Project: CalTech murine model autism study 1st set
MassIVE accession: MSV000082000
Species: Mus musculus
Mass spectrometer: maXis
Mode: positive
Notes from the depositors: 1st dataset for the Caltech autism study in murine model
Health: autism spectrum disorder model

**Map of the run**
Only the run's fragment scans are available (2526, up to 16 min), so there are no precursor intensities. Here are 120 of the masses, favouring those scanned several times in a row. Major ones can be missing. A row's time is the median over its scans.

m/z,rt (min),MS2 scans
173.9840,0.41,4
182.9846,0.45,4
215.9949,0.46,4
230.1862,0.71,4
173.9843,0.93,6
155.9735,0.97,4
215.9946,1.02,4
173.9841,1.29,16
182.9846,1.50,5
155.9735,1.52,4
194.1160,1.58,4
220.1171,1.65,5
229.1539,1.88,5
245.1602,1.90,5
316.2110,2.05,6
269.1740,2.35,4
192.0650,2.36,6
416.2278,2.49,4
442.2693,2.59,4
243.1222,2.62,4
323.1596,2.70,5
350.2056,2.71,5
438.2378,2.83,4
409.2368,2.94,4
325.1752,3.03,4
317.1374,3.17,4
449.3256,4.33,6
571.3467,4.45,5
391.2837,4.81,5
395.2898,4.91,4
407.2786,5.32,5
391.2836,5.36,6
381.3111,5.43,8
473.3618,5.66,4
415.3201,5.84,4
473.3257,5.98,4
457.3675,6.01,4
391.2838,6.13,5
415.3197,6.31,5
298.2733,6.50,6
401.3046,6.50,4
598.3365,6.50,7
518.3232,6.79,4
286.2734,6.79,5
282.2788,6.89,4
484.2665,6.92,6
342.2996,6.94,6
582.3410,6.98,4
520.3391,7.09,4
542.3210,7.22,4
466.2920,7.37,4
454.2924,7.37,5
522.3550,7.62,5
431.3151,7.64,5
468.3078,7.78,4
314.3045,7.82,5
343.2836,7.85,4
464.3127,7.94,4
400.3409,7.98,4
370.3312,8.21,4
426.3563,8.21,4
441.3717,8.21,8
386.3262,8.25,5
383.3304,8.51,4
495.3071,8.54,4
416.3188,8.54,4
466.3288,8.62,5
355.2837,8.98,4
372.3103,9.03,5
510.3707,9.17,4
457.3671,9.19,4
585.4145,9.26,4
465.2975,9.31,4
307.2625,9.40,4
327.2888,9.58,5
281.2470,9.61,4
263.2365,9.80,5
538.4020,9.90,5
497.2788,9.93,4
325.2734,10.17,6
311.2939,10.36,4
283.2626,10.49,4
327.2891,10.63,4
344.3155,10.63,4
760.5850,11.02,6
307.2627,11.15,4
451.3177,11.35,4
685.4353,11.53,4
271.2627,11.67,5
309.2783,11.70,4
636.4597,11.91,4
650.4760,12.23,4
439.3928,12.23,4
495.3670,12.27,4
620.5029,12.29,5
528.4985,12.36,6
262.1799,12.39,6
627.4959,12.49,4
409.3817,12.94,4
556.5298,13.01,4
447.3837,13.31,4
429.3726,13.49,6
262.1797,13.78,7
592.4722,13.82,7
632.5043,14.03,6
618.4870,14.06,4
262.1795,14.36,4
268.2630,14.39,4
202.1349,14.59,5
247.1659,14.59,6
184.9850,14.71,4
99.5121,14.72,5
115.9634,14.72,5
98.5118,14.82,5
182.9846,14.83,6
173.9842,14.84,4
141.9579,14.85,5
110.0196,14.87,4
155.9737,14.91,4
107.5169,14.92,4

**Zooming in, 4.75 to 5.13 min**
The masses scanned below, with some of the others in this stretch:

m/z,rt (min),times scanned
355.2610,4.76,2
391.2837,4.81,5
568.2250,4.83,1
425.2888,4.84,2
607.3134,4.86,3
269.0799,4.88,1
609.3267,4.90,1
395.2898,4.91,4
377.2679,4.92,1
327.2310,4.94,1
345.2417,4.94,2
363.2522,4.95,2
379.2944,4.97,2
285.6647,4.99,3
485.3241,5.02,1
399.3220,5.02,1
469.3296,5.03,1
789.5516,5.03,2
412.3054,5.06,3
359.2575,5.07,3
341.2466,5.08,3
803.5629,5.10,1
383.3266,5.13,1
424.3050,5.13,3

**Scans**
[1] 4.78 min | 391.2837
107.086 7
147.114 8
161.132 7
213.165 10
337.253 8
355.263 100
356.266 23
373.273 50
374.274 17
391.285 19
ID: Ion formula C24H39O4+; adduct and structure open. Class: Steroids and steroid derivatives.
Peaks:
  m/z 107.086 C8H11+
  m/z 161.132 C12H17+
  m/z 337.253 C24H33O+ loss of 3 H2O
  m/z 355.263 C24H35O2+ loss of 2 H2O
  m/z 373.273 C24H37O3+ loss of H2O
  m/z 391.285 C24H39O4+ (precursor)

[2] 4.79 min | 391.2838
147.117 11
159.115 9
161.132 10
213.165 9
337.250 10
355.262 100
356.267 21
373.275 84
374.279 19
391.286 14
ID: Ion formula C24H39O4+; adduct and structure open. Class: Steroids and steroid derivatives.
Peaks:
  m/z 147.117 C11H15+
  m/z 161.132 C12H17+
  m/z 337.250 C24H33O+ loss of 3 H2O
  m/z 355.262 C24H35O2+ loss of 2 H2O
  m/z 373.275 C24H37O3+ loss of H2O
  m/z 391.286 C24H39O4+ (precursor)

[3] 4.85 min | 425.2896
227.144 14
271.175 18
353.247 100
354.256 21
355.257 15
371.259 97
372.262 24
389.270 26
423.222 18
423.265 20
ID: Ion formula C24H41O6+; adduct and structure open. Class: Steroids and steroid derivatives.
Peaks:
  m/z 353.247 C24H33O2+
  m/z 354.256 C24H34O2+•
  m/z 371.259 C24H35O3+ loss of 3 H2O

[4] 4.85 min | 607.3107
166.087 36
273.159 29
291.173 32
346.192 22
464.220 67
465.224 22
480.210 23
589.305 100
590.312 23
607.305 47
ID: Ion formula probably C33H43N4O7+. This scan alone may not settle the call.
Peaks:
  m/z 166.087 C9H12NO2+
  m/z 273.159 C16H21N2O2+
  m/z 291.173 C21H23O+
  m/z 464.220 C31H30NO3+
  m/z 480.210 C26H30N3O6+
  m/z 607.305 C33H43N4O7+ (precursor)

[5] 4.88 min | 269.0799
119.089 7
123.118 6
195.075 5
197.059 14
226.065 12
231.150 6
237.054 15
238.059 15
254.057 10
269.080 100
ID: Tentatively Formononetin, COc1ccc(-c2coc3cc(O)ccc3c2=O)cc1 or a related isomer (C16H12O4, [M+H]+).

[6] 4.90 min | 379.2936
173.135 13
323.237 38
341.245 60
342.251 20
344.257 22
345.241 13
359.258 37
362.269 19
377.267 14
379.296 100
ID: Ion formula probably C22H39N2O3+. This scan alone may not settle the call.

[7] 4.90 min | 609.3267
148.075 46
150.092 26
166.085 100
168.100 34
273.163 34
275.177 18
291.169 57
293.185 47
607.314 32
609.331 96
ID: Likely formula C33H44N4O7 ([M+H]+, ion C33H45N4O7+).
Peaks:
  m/z 148.075 C9H10NO+
  m/z 150.092 C9H12NO+
  m/z 166.085 C9H12NO2+
  m/z 168.100 C7H12N4O+•
  m/z 273.163 C21H21+
  m/z 291.169 C16H23N2O3+
  m/z 293.185 C16H25N2O3+
  m/z 609.331 C33H45N4O7+ (precursor)

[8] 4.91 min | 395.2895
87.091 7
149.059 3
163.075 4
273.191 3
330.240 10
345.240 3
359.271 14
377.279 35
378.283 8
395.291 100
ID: Ion formula probably C22H39N2O4+. This scan alone may not settle the call.
Peaks:
  m/z 87.091 C4H11N2+
  m/z 149.059 C9H9O2+
  m/z 163.075 C10H11O2+
  m/z 377.279 C22H37N2O3+ loss of H2O
  m/z 395.291 C22H39N2O4+ (precursor)

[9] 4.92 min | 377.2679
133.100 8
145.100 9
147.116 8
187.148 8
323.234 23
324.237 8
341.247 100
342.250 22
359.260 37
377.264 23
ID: Ion formula probably C23H37O4+. This ion alone may not settle the call.
Peaks:
  m/z 133.100 C10H13+
  m/z 147.116 C11H15+
  m/z 187.148 C14H19+
  m/z 341.247 C23H33O2+ loss of 2 H2O
  m/z 377.264 C23H37O4+ (precursor)

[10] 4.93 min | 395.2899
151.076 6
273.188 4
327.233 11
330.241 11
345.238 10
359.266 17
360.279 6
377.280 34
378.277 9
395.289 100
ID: Ion formula probably C22H39N2O4+.

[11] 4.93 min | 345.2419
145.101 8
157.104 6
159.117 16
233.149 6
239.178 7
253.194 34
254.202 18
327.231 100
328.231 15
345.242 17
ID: Likely formula C22H36O5 ([M+H-2H2O]+, ion C22H33O3+). Class: Steroids and steroid derivatives.
Peaks:
  m/z 145.101 C11H13+
  m/z 159.117 C12H15+
  m/z 239.178 C18H23+
  m/z 253.194 C19H25+ loss of C3H8O3
  m/z 254.202 C19H26+•
  m/z 327.231 C22H31O2+ loss of H2O
  m/z 345.242 C22H33O3+ (precursor)
Candidates for C22H36O5 [M+H-2H2O]+, with the chance of each:
  0.08 Bisnorcholic acid, CC(C(=O)O)C1CCC2C3C(O)CC4CC(O)CCC4(C)C3CC(O)C12C
  0.07 Dinoravicholic acid, CC(C(=O)O)C1C(O)CC2C3C(O)CC4CC(O)CCC4(C)C3CCC21C
  0.85 other

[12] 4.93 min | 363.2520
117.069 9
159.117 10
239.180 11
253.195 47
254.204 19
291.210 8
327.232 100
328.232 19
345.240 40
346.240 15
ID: Appears at about the same time as scan 11, and the two masses fit one molecule, C22H36O5, as [M+H-2H2O]+ there and [M+H-H2O]+ here. Tentatively Bisnorcholic acid, CC(C(=O)O)C1CCC2C3C(O)CC4CC(O)CCC4(C)C3CC(O)C12C or a related isomer (C22H36O5, [M+H-H2O]+). Class: Steroids and steroid derivatives.
Peaks:
  m/z 117.069 C9H9+
  m/z 159.117 C12H15+
  m/z 253.195 C19H25+
  m/z 291.210 C22H27+
  m/z 327.232 C22H31O2+ loss of 2 H2O
  m/z 345.240 C22H33O3+ loss of H2O
Candidates, with the chance of each:
  0.38 Bisnorcholic acid, CC(C(=O)O)C1CCC2C3C(O)CC4CC(O)CCC4(C)C3CC(O)C12C as [M+H-H2O]+
  0.04 Dinoravicholic acid, CC(C(=O)O)C1C(O)CC2C3C(O)CC4CC(O)CCC4(C)C3CCC21C as [M+H-H2O]+
  0.03 CC1C(=O)OC2CC3C4CCC5CC(O)CCC5(C)C4CC(O)C3(C)C21 as [M+H]+
  0.55 other

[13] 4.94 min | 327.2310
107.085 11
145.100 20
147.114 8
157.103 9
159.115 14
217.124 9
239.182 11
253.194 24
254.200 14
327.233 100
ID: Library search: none. Formula: undetermined. Low-mass fragments fit 145.100 C11H13+, 107.085 C8H11+.

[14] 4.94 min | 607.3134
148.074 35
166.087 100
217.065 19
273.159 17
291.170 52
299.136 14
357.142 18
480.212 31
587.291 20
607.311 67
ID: Likely formula C33H42N4O7 ([M+H]+, ion C33H43N4O7+). Class: Tetrapyrroles and derivatives.
Peaks:
  m/z 148.074 C7H8N4+•
  m/z 166.087 C9H12NO2+
  m/z 217.065 C16H9O+
  m/z 273.159 C16H21N2O2+
  m/z 291.170 C16H23N2O3+
  m/z 357.142 C19H21N2O5+
  m/z 480.212 C26H30N3O6+
  m/z 607.311 C33H43N4O7+ (precursor)

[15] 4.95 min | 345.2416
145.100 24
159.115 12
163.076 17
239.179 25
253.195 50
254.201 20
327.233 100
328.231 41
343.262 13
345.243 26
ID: Appears at about the same time as scan 12, and the two masses fit one molecule, C22H36O5, as [M+H-H2O]+ there and [M+H-2H2O]+ here. So this ion is probably C22H33O3+.
Peaks:
  m/z 145.100 C11H13+
  m/z 163.076 C10H11O2+
  m/z 239.179 C18H23+
  m/z 253.195 C19H25+ loss of C3H8O3
  m/z 327.233 C22H31O2+ loss of H2O
  m/z 345.243 C22H33O3+ (precursor)
Candidates for C22H36O5 [M+H-2H2O]+, with the chance of each:
  0.08 Bisnorcholic acid, CC(C(=O)O)C1CCC2C3C(O)CC4CC(O)CCC4(C)C3CC(O)C12C
  0.07 Dinoravicholic acid, CC(C(=O)O)C1C(O)CC2C3C(O)CC4CC(O)CCC4(C)C3CCC21C
  0.85 other

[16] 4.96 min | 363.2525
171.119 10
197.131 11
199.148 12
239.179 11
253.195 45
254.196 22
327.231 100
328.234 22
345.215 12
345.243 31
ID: Appears at about the same time as scan 11, and the two masses fit one molecule, C22H36O5, as [M+H-2H2O]+ there and [M+H-H2O]+ here. The ion is then C22H35O4+.
Peaks:
  m/z 197.131 C15H17+
  m/z 199.148 C15H19+
  m/z 253.195 C19H25+
  m/z 327.231 C22H31O2+ loss of 2 H2O
  m/z 345.243 C22H33O3+ loss of H2O

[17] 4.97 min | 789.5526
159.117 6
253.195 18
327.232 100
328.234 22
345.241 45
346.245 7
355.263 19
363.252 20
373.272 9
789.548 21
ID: Ion formula probably C46H77O10+. This scan alone may not settle the call.
Peaks:
  m/z 159.117 C12H15+
  m/z 253.195 C19H25+
  m/z 327.232 C22H31O2+
  m/z 345.241 C22H33O3+
  m/z 355.263 C24H35O2+
  m/z 363.252 C22H35O4+
  m/z 373.272 C24H37O3+
  m/z 789.548 C46H77O10+ (precursor)
Candidates for C23H38O5 [2M+H]+, with the chance of each:
  0.24 Norcholic acid, CC(CC(=O)O)C1CCC2C3C(O)CC4CC(O)CCC4(C)C3CC(O)C12C
  0.06 Noravicholic acid, CC(CC(=O)O)C1C(O)CC2C3C(O)CC4CC(O)CCC4(C)C3CCC21C
  0.70 other

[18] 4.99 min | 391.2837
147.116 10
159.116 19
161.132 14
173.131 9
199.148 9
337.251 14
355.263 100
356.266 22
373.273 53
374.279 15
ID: [M+H-H2O]+ of C24H40O5; probably cholic acid, CC(CCC(=O)O)C1CCC2C3C(O)CC4CC(O)CCC4(C)C3CC(O)C12C or a near isomer. Class: Steroids and steroid derivatives.
Peaks:
  m/z 147.116 C11H15+
  m/z 159.116 C12H15+
  m/z 161.132 C12H17+
  m/z 199.148 C15H19+
  m/z 337.251 C24H33O+ loss of 3 H2O
  m/z 355.263 C24H35O2+ loss of 2 H2O
  m/z 373.273 C24H37O3+ loss of H2O
Candidates, with the chance of each:
  0.18 cholic acid, CC(CCC(=O)O)C1CCC2C3C(O)CC4CC(O)CCC4(C)C3CC(O)C12C as [M+H-H2O]+
  0.04 CC(CCC(=O)O)C1CCC2C3CCC4CC(O)CCC4(C)C34OC4CC12C as [M+H]+
  0.04 3beta-Hydroxy-11-oxo-5beta-cholan-24-oic Acid, CC(CCC(=O)O)C1CCC2C3CCC4CC(O)CCC4(C)C3C(=O)CC12C as [M+H]+
  0.04 CC(CCC(=O)O)C1CCC2C3C(O)CC4CC(O)CCC4(C)C3C(O)CC12C as [M+H-H2O]+
  0.04 3alpha,12alpha,15alpha-Trihydroxy-5beta-cholan-24-oic Acid, CC(CCC(=O)O)C1CC(O)C2C3CCC4CC(O)CCC4(C)C3CC(O)C12C as [M+H-H2O]+
  0.66 other

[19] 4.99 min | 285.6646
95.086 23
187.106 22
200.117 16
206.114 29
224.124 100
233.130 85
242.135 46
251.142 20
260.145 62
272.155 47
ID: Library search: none. Formula: undetermined.

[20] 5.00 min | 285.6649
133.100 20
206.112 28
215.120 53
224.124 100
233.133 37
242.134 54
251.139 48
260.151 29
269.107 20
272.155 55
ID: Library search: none. Formula: undetermined.

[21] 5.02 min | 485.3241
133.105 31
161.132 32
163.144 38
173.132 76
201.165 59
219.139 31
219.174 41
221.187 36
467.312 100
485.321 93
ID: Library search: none. Formula: undetermined. Mass differences fit H2O to 467.312. Low-mass fragments fit 173.132 C13H17+, 163.144 C7H19N2O2+, 161.132 C12H17+.

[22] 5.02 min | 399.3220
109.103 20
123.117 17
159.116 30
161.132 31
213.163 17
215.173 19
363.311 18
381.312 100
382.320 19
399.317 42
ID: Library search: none. Formula candidates: C22H43N2O4+ 0.66. Top candidate: [M+H]+ of C22H42N2O4. Assuming C22H43N2O4+: assigned product ions: 381.312 C22H41N2O3+, 213.163 C16H21+, 161.132 C12H17+, 159.116 C12H15+, 123.117 C9H15+. Mass differences fit H2O to 381.312.

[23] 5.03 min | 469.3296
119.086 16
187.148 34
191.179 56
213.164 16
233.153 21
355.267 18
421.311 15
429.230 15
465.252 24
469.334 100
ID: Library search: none. Formula: undetermined. Low-mass fragments fit 119.086 C9H11+.

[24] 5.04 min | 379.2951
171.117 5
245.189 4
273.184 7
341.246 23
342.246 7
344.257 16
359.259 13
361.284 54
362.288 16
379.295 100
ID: Likely formula C22H38N2O3 ([M+H]+, ion C22H39N2O3+).
Peaks:
  m/z 171.117 C13H15+
  m/z 245.189 C17H25O+
  m/z 344.257 C22H34NO2+ loss of H2O + NH3
  m/z 361.284 C22H37N2O2+ loss of H2O
  m/z 379.295 C22H39N2O3+ (precursor)

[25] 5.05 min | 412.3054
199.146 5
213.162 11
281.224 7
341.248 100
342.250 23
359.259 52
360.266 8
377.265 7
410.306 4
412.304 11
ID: Ion formula C23H42NO5+; adduct and structure open. This scan alone may not settle the call.
Peaks:
  m/z 213.162 C16H21+
  m/z 281.224 C21H29+
  m/z 341.248 C23H33O2+
  m/z 359.259 C23H35O3+ loss of 2 H2O + NH3
  m/z 412.304 C23H42NO5+ (precursor)

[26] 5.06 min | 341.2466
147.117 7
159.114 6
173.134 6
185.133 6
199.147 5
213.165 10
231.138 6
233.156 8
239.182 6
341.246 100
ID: Ion formula C23H33O2+; adduct and structure open. Possibly formed in the source.

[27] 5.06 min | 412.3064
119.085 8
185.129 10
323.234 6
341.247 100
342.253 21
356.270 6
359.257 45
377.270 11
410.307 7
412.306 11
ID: [M+NH4]+ of C23H38O5; best candidate, uncertain: Norcholic acid, CC(CC(=O)O)C1CCC2C3C(O)CC4CC(O)CCC4(C)C3CC(O)C12C. Class: Steroids and steroid derivatives.
Peaks:
  m/z 119.085 C9H11+
  m/z 341.247 C23H33O2+
  m/z 359.257 C23H35O3+ loss of 2 H2O + NH3
  m/z 377.270 C23H37O4+ loss of H2O + NH3
  m/z 412.306 C23H42NO5+ (precursor)
Candidates for C23H38O5 [M+NH4]+, with the chance of each:
  0.50 Norcholic acid, CC(CC(=O)O)C1CCC2C3C(O)CC4CC(O)CCC4(C)C3CC(O)C12C
  0.06 CC(CCC(=O)O)C1CCC2C1C(O)CC1C2C(O)CC2CC(O)CCC21C
  0.05 Noravicholic acid, CC(CC(=O)O)C1C(O)CC2C3C(O)CC4CC(O)CCC4(C)C3CCC21C
  0.39 other

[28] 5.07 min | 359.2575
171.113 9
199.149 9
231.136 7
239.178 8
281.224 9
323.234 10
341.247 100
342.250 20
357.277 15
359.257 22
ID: Appears at about the same time as scan 27, and the two masses fit one molecule, C23H38O5, as [M+NH4]+ there and [M+H-2H2O]+ here. So this ion is probably C23H35O3+.
Peaks:
  m/z 231.136 C15H19O2+
  m/z 239.178 C18H23+
  m/z 341.247 C23H33O2+ loss of H2O
  m/z 359.257 C23H35O3+ (precursor)

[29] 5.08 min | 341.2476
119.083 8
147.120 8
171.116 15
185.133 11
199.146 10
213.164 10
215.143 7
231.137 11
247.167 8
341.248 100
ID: Ion formula C23H33O2+; adduct and structure open. Possibly formed in the source.

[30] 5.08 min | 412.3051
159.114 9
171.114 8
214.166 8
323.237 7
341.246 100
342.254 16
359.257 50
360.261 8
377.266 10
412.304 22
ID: [M+NH4]+ of C23H38O5; probably Norcholic acid, CC(CC(=O)O)C1CCC2C3C(O)CC4CC(O)CCC4(C)C3CC(O)C12C or a near isomer. Class: Steroids and steroid derivatives.
Peaks:
  m/z 323.237 C23H31O+
  m/z 341.246 C23H33O2+
  m/z 342.254 C23H34O2+•
  m/z 359.257 C23H35O3+ loss of 2 H2O + NH3
  m/z 377.266 C23H37O4+ loss of H2O + NH3
Candidates for C23H38O5 [M+NH4]+, with the chance of each:
  0.49 Norcholic acid, CC(CC(=O)O)C1CCC2C3C(O)CC4CC(O)CCC4(C)C3CC(O)C12C
  0.06 CC(CCC(=O)O)C1CCC2C1C(O)CC1C2C(O)CC2CC(O)CCC21C
  0.05 Noravicholic acid, CC(CC(=O)O)C1C(O)CC2C3C(O)CC4CC(O)CCC4(C)C3CCC21C
  0.40 other

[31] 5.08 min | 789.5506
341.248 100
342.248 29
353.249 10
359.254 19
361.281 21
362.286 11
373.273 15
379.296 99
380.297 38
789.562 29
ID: Elutes with scan 30, and together they fit one molecule, C23H38O5, as [M+NH4]+ there and [2M+H]+ here. So this ion is probably C46H77O10+.

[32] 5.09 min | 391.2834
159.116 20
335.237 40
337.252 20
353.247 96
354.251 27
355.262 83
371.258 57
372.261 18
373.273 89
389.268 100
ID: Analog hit: a known compound | CCC(CO)OC(=O)CCC(C)C1CCC2C3C(=O)CC4CC(O)CCC4(C)C3CC(O)C12C | [M+H]+ | delta -88.0524 | -C4H8O2. Likely C24H38O4, observed as [M+H]+. The formula is firmer than the structure.
Peaks:
  m/z 159.116 C12H15+
  m/z 337.252 C24H33O+ loss of 3 H2O
  m/z 355.262 C24H35O2+ loss of 2 H2O
  m/z 373.273 C24H37O3+ loss of H2O

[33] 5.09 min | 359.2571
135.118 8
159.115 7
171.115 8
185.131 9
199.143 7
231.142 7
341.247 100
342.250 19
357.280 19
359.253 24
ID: Comes out with scan 30, and together they fit one molecule, C23H38O5, as [M+NH4]+ there and [M+H-2H2O]+ here. The ion is then C23H35O3+.
Peaks:
  m/z 159.115 C12H15+
  m/z 185.131 C14H17+
  m/z 341.247 C23H33O2+ loss of H2O
  m/z 359.253 C23H35O3+ (precursor)
Candidates for C23H38O5 [M+H-2H2O]+, with the chance of each:
  0.18 Norcholic acid, CC(CC(=O)O)C1CCC2C3C(O)CC4CC(O)CCC4(C)C3CC(O)C12C
  0.82 other

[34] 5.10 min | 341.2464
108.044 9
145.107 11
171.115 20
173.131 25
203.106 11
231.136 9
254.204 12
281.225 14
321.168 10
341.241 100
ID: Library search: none. Formula: undetermined. Mass differences fit C2H4O2 to 281.225. Low-mass fragments fit 108.044 C6H6NO+.

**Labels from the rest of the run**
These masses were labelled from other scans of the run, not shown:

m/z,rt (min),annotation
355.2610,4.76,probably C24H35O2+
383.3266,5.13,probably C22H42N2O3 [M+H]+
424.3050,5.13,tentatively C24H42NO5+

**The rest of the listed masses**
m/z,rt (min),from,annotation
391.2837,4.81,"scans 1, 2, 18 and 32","likely cholic acid or an isomer, C24H40O5 [M+H-H2O]+"
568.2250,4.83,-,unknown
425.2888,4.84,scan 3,C24H41O6+
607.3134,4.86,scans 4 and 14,probably C33H42N4O7 [M+H]+
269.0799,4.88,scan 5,"tentatively Formononetin or an isomer, C16H12O4 [M+H]+"
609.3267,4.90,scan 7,probably C33H44N4O7 [M+H]+
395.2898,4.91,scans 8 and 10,tentatively C22H39N2O4+
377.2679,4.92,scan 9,tentatively C23H37O4+
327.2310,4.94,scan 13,unknown
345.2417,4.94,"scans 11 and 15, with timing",probably [M+H-2H2O]+ of the molecule that gives 363.2522 (tentatively Bisnorcholic acid or an isomer)
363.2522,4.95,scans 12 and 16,"tentatively Bisnorcholic acid or an isomer, C22H36O5 [M+H-H2O]+"
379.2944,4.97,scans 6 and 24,probably C22H38N2O3 [M+H]+
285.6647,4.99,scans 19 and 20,unknown
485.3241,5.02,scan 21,unknown
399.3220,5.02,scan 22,unknown
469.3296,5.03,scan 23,unknown
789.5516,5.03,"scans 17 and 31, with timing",probably [2M+H]+ of the molecule that gives 412.3054 (likely Norcholic acid or an isomer)
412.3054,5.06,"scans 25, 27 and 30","likely Norcholic acid or an isomer, C23H38O5 [M+NH4]+"
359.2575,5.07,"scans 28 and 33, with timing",probably [M+H-2H2O]+ of the molecule that gives 412.3054 (likely Norcholic acid or an isomer)
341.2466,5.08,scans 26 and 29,probably C23H33O2+
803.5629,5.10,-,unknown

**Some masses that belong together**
- At 4.95 min, 2 masses probably come from one molecule, tentatively Bisnorcholic acid or an isomer (C22H36O5): 363.2522 [M+H-H2O]+ and 345.2417 [M+H-2H2O]+.
- At 5.06 min, 3 masses probably come from one molecule, likely Norcholic acid or an isomer (C23H38O5): 412.3054 [M+NH4]+, 359.2575 [M+H-2H2O]+ and 789.5516 [2M+H]+.